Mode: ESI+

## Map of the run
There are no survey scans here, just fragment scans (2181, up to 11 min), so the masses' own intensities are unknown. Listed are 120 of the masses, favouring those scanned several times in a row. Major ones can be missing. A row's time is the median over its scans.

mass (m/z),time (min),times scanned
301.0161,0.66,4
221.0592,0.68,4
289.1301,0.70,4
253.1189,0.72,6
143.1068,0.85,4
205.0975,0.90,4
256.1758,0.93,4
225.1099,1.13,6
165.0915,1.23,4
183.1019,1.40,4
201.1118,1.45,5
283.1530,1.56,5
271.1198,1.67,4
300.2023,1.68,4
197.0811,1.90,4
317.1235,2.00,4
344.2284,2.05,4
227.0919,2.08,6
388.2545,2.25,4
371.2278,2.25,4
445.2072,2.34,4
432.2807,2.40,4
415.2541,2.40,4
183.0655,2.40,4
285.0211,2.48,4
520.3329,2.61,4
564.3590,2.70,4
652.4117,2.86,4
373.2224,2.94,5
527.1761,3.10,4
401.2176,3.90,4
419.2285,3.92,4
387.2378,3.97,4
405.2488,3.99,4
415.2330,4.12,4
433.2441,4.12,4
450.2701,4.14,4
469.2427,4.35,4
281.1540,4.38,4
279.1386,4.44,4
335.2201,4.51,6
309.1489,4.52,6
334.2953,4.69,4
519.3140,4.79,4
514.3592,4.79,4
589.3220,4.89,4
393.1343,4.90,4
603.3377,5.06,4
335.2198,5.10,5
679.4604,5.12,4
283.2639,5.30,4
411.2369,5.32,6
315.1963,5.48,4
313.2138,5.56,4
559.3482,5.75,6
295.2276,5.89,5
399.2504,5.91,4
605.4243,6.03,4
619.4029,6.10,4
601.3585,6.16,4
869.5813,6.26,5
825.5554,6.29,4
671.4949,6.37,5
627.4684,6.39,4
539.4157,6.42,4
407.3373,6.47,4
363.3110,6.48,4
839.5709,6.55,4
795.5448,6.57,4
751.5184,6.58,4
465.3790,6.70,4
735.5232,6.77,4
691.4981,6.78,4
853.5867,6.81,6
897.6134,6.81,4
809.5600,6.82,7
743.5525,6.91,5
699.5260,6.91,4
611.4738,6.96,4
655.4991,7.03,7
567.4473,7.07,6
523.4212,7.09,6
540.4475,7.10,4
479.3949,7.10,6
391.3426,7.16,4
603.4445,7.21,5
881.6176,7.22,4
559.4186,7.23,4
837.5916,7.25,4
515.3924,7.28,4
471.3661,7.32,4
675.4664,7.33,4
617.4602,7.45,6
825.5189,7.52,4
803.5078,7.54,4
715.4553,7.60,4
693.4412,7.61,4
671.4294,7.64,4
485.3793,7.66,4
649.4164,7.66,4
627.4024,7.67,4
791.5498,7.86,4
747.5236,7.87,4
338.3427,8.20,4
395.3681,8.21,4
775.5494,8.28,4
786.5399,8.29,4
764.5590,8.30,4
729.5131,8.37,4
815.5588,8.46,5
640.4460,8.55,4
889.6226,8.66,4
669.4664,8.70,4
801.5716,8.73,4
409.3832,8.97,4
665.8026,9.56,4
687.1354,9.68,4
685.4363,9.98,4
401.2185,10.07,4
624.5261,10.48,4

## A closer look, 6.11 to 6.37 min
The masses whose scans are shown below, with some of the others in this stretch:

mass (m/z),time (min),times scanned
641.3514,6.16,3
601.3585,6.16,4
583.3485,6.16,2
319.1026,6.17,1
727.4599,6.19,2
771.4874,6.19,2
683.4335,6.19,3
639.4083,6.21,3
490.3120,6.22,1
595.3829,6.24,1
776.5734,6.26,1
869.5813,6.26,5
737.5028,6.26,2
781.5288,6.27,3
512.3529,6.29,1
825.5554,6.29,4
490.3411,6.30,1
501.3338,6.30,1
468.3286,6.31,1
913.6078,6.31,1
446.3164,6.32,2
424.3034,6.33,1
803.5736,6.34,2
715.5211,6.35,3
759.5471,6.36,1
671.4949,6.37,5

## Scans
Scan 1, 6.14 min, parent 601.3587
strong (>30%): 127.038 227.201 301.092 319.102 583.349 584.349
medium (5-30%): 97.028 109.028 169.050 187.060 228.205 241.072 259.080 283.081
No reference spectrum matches. No confident formula. Neutral losses: H2O to 583.349. By mass alone: 169.050 C8H9O4+.

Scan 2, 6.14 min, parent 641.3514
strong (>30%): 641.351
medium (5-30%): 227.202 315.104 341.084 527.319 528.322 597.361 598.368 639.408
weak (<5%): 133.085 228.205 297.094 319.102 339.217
C31H54NaO12+; most likely C31H54O12 as [M+Na]+. No structure assigned.
Assigned peaks:
- m/z 641.351 C31H54NaO12+ (precursor)
- m/z 597.361 C30H54NaO10+
- m/z 341.084 C13H18NaO9+
- m/z 339.217 C19H31O5+
- m/z 319.102 C13H19O9+
- m/z 315.104 C12H20NaO8+
- m/z 297.094 C12H18NaO7+

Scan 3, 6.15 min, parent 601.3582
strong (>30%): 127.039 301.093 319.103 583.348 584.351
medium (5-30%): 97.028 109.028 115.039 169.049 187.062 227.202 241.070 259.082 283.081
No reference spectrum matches. Ranked ion formulas (unconfirmed): C30H50N4NaO7+, score 0.29. Neutral losses: H2O to 583.348. By mass alone: 127.039 C6H7O3+, 115.039 C5H7O3+.

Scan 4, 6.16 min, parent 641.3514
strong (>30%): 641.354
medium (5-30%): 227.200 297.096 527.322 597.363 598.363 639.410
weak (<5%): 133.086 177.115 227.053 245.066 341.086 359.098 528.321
C31H54NaO12+; most likely C31H54O12 as [M+Na]+. No structure assigned.
Assigned peaks:
- m/z 641.354 C31H54NaO12+ (precursor)
- m/z 527.322 C28H47O9+
- m/z 359.098 C15H19O10+
- m/z 341.086 C15H17O9+
- m/z 297.096 C14H17O7+
- m/z 245.066 C10H13O7+
- m/z 227.200 C14H27O2+
- m/z 227.053 C8H12NaO6+
- m/z 133.086 C6H13O3+

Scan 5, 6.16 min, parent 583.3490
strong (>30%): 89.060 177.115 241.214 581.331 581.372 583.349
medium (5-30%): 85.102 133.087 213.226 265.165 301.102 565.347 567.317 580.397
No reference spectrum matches. No confident formula. By mass alone: 89.060 C4H9O2+, 85.102 C6H13+. Possible markers: 89.060 (polyethylene glycol unit).

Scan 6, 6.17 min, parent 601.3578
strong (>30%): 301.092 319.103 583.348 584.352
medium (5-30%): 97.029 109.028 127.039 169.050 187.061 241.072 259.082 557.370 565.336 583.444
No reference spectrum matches. Ranked ion formulas (unconfirmed): C30H50N4NaO7+, score 0.29. By mass alone: 127.039 C6H7O3+, 97.029 C5H5O2+.

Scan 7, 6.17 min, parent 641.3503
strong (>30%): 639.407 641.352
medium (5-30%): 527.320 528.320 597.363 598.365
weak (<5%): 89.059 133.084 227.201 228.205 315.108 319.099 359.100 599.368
C31H54NaO12+; most likely C31H54O12 as [M+Na]+. No structure assigned.

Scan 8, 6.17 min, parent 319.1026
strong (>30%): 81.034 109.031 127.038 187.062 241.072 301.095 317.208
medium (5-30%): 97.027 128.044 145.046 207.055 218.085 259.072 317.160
Ion formula probably C13H19O9+.

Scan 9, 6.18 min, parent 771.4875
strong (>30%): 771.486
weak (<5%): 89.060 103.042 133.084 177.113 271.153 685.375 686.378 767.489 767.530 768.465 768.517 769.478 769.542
Ion formula probably C41H71O13+. A better scan would help confirm this.

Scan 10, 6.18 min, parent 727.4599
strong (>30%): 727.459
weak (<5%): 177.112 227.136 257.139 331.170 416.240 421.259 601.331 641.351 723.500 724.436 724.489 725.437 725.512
Ion formula probably C39H67O12+. A better scan would help confirm this.

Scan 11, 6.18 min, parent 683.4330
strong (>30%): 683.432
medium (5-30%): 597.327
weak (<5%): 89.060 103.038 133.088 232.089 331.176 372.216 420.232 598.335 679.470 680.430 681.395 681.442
Ion formula probably C35H64NaO11+. This ion alone may not settle the call.

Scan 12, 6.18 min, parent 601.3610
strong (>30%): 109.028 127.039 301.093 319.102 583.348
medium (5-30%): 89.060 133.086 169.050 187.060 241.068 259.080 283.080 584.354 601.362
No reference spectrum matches. No confident formula. Neutral losses: H2O to 583.348. By mass alone: 133.086 C6H13O3+, 89.060 C4H9O2+. Possible markers: 133.086 (polyethylene glycol unit).

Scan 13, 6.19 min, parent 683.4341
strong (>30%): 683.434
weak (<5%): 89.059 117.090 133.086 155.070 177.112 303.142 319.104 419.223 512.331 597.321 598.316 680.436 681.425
Ion formula probably C37H63O11+. A better scan would help confirm this.

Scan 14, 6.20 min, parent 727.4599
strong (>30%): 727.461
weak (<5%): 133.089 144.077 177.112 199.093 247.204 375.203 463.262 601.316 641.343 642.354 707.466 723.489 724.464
Ion formula probably C39H67O12+. A better scan would help confirm this.

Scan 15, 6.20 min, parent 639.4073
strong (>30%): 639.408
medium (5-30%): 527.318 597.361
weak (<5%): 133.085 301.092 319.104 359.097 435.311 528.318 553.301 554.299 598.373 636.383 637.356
Ion formula probably C33H60NaO10+. A better scan would help confirm this.

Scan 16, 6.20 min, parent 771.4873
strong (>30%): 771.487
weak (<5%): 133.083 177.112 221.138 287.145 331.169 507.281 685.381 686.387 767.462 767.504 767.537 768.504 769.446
Ion formula probably C41H71O13+. A better scan would help confirm this.

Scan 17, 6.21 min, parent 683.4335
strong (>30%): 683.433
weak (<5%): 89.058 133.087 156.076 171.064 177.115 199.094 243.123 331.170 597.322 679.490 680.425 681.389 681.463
Ion formula probably C35H64NaO11+. This ion alone may not settle the call.

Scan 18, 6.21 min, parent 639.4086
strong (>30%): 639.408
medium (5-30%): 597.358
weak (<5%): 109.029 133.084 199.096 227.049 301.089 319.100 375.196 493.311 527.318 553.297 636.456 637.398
Tentatively Nonoxynol-9, CCCCCCCCCc1ccc(OCCOCCOCCOCCOCCOCCOCCOCCOCCO)cc1 or a related isomer (C33H60O10, [M+Na]+).

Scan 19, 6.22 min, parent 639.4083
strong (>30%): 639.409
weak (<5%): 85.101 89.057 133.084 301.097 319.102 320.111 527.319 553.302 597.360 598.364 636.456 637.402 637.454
Ion formula probably C35H59O10+. A better scan would help confirm this.

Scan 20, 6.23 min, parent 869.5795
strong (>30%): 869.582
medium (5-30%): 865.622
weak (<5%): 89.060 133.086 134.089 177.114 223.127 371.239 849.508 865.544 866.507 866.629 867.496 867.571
Ion formula probably C42H86NaO16+. This ion alone may not settle the call.

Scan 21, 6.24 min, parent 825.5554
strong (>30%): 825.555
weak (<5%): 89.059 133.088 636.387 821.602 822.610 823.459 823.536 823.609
Ion formula probably C40H82NaO15+. This ion alone may not settle the call.

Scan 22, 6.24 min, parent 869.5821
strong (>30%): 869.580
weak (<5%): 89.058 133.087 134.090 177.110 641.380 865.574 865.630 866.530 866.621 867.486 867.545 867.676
Ion formula probably C42H86NaO16+. This ion alone may not settle the call.

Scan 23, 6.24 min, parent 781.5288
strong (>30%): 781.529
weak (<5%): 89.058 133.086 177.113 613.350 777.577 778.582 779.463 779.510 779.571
Ion formula probably C38H78NaO14+. This ion alone may not settle the call.

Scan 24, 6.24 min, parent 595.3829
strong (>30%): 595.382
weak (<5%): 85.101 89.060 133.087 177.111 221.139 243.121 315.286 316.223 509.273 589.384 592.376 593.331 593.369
Ion formula probably C33H55O9+. A better scan would help confirm this.

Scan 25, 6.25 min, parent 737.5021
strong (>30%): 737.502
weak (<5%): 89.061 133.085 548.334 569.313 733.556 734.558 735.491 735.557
Ion formula probably C36H74NaO13+. A better scan would help confirm this.

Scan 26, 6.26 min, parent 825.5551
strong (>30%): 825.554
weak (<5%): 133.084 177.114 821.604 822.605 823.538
Ion formula probably C40H82NaO15+. This ion alone may not settle the call.

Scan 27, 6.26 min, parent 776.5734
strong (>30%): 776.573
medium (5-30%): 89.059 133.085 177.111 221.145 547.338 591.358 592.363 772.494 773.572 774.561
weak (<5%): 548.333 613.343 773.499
C38H82NO14+; most likely C38H78O14 as [M+NH4]+. No structure assigned.
Assigned peaks:
- m/z 776.573 C38H82NO14+ (precursor)
- m/z 591.358 C26H55O14+
- m/z 177.111 C8H17O4+
- m/z 133.085 C6H13O3+
- m/z 89.059 C4H9O2+
Ranked candidates for C38H78O14 [M+NH4]+:
- CCCCCCCCCCCCOCCOCCOCCOCCOCCOCCOCCOCCOCCOCCOCCOCCOCCO, p=0.31
- none of these, p=0.69

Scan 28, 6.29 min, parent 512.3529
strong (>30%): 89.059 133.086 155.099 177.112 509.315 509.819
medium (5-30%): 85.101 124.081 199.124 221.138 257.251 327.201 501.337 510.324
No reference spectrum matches. No confident formula. By mass alone: 133.086 C6H13O3+, 89.059 C4H9O2+, 85.101 C6H13+. Possible markers: 133.086 (polyethylene glycol unit), 89.059 (polyethylene glycol unit).

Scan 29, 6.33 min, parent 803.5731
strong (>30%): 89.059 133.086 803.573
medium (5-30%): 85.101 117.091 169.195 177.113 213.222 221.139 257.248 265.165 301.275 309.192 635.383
Tentatively CCCCCCCCCCCCOCCOCCOCCOCCOCCOCCOCCOCCOCCOCCOCCOCCOCCOCCO or a related isomer (C40H82O15, [M+H]+).
Assigned peaks:
- m/z 803.573 C40H83O15+ (precursor)
- m/z 635.383 C28H59O15+
- m/z 265.165 C12H25O6+
- m/z 257.248 C16H33O2+
- m/z 221.139 C10H21O5+
- m/z 213.222 C14H29O+
- m/z 177.113 C8H17O4+
- m/z 169.195 C12H25+
- m/z 133.086 C6H13O3+
- m/z 117.091 C6H13O2+
- m/z 89.059 C4H9O2+
- m/z 85.101 C6H13+
Ranked candidates for C40H82O15 [M+H]+:
- CCCCCCCCCCCCOCCOCCOCCOCCOCCOCCOCCOCCOCCOCCOCCOCCOCCOCCO, p=0.38
- none of these, p=0.62

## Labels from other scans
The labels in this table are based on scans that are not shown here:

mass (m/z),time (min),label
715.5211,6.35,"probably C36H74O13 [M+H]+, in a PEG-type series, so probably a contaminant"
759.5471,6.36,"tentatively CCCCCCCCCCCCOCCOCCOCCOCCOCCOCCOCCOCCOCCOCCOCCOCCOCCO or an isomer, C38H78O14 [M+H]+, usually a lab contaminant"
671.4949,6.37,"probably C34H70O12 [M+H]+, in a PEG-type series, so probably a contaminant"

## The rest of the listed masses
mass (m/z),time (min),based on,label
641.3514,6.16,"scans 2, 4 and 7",probably C31H54O12 [M+Na]+
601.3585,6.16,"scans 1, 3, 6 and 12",no label
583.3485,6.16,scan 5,no label
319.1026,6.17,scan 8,tentatively C13H19O9+
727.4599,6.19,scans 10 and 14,"tentatively C39H67O12+, in a PEG-type series, so probably a contaminant"
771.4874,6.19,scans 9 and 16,"tentatively C41H71O13+, in a PEG-type series, so probably a contaminant"
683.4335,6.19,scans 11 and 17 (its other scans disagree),"tentatively C35H64NaO11+, in a PEG-type series, so probably a contaminant"
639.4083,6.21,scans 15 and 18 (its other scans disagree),"tentatively Nonoxynol-9 or an isomer, C33H60O10 [M+Na]+, usually a lab contaminant"
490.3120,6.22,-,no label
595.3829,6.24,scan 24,"tentatively C33H55O9+, in a PEG-type series, so probably a contaminant"
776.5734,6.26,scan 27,probably C38H78O14 [M+NH4]+
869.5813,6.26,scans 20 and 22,"tentatively C42H86NaO16+, in a PEG-type series, so probably a contaminant"
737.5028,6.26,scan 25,"tentatively C36H74NaO13+, in a PEG-type series, so probably a contaminant"
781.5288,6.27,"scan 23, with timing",probably [M+Na]+ of the molecule that gives 776.5734 (C38H78O14)
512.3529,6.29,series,"probably an ethoxylated polymer, in a series 44.026 Da apart in neutral mass"
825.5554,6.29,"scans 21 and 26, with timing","probably [M+Na]+ of the molecule that gives 803.5736 (C40H82O15), usually a lab contaminant"
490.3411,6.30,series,"probably an ethoxylated polymer, in a series 44.026 Da apart in neutral mass"
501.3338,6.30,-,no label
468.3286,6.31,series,"probably an ethoxylated polymer, in a series 44.026 Da apart in neutral mass"
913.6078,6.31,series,"probably an ethoxylated polymer, in a series 44.026 Da apart in neutral mass"
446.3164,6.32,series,"probably an ethoxylated polymer, in a series 44.026 Da apart in neutral mass"
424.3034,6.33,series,"probably an ethoxylated polymer, in a series 44.026 Da apart in neutral mass"
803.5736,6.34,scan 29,"tentatively CCCCCCCCCCCCOCCOCCOCCOCCOCCOCCOCCOCCOCCOCCOCCOCCOCCOCCO or an isomer, C40H82O15 [M+H]+, usually a lab contaminant"

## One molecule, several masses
- At 6.26 min, 2 masses probably come from one molecule, C38H78O14: 776.5734 [M+NH4]+ and 781.5288 [M+Na]+.
- At 6.34 min, 2 masses probably come from one molecule, tentatively CCCCCCCCCCCCOCCOCCOCCOCCOCCOCCOCCOCCOCCOCCOCCOCCOCCOCCO or an isomer (C40H82O15), usually a lab contaminant: 803.5736 [M+H]+ and 825.5554 [M+Na]+.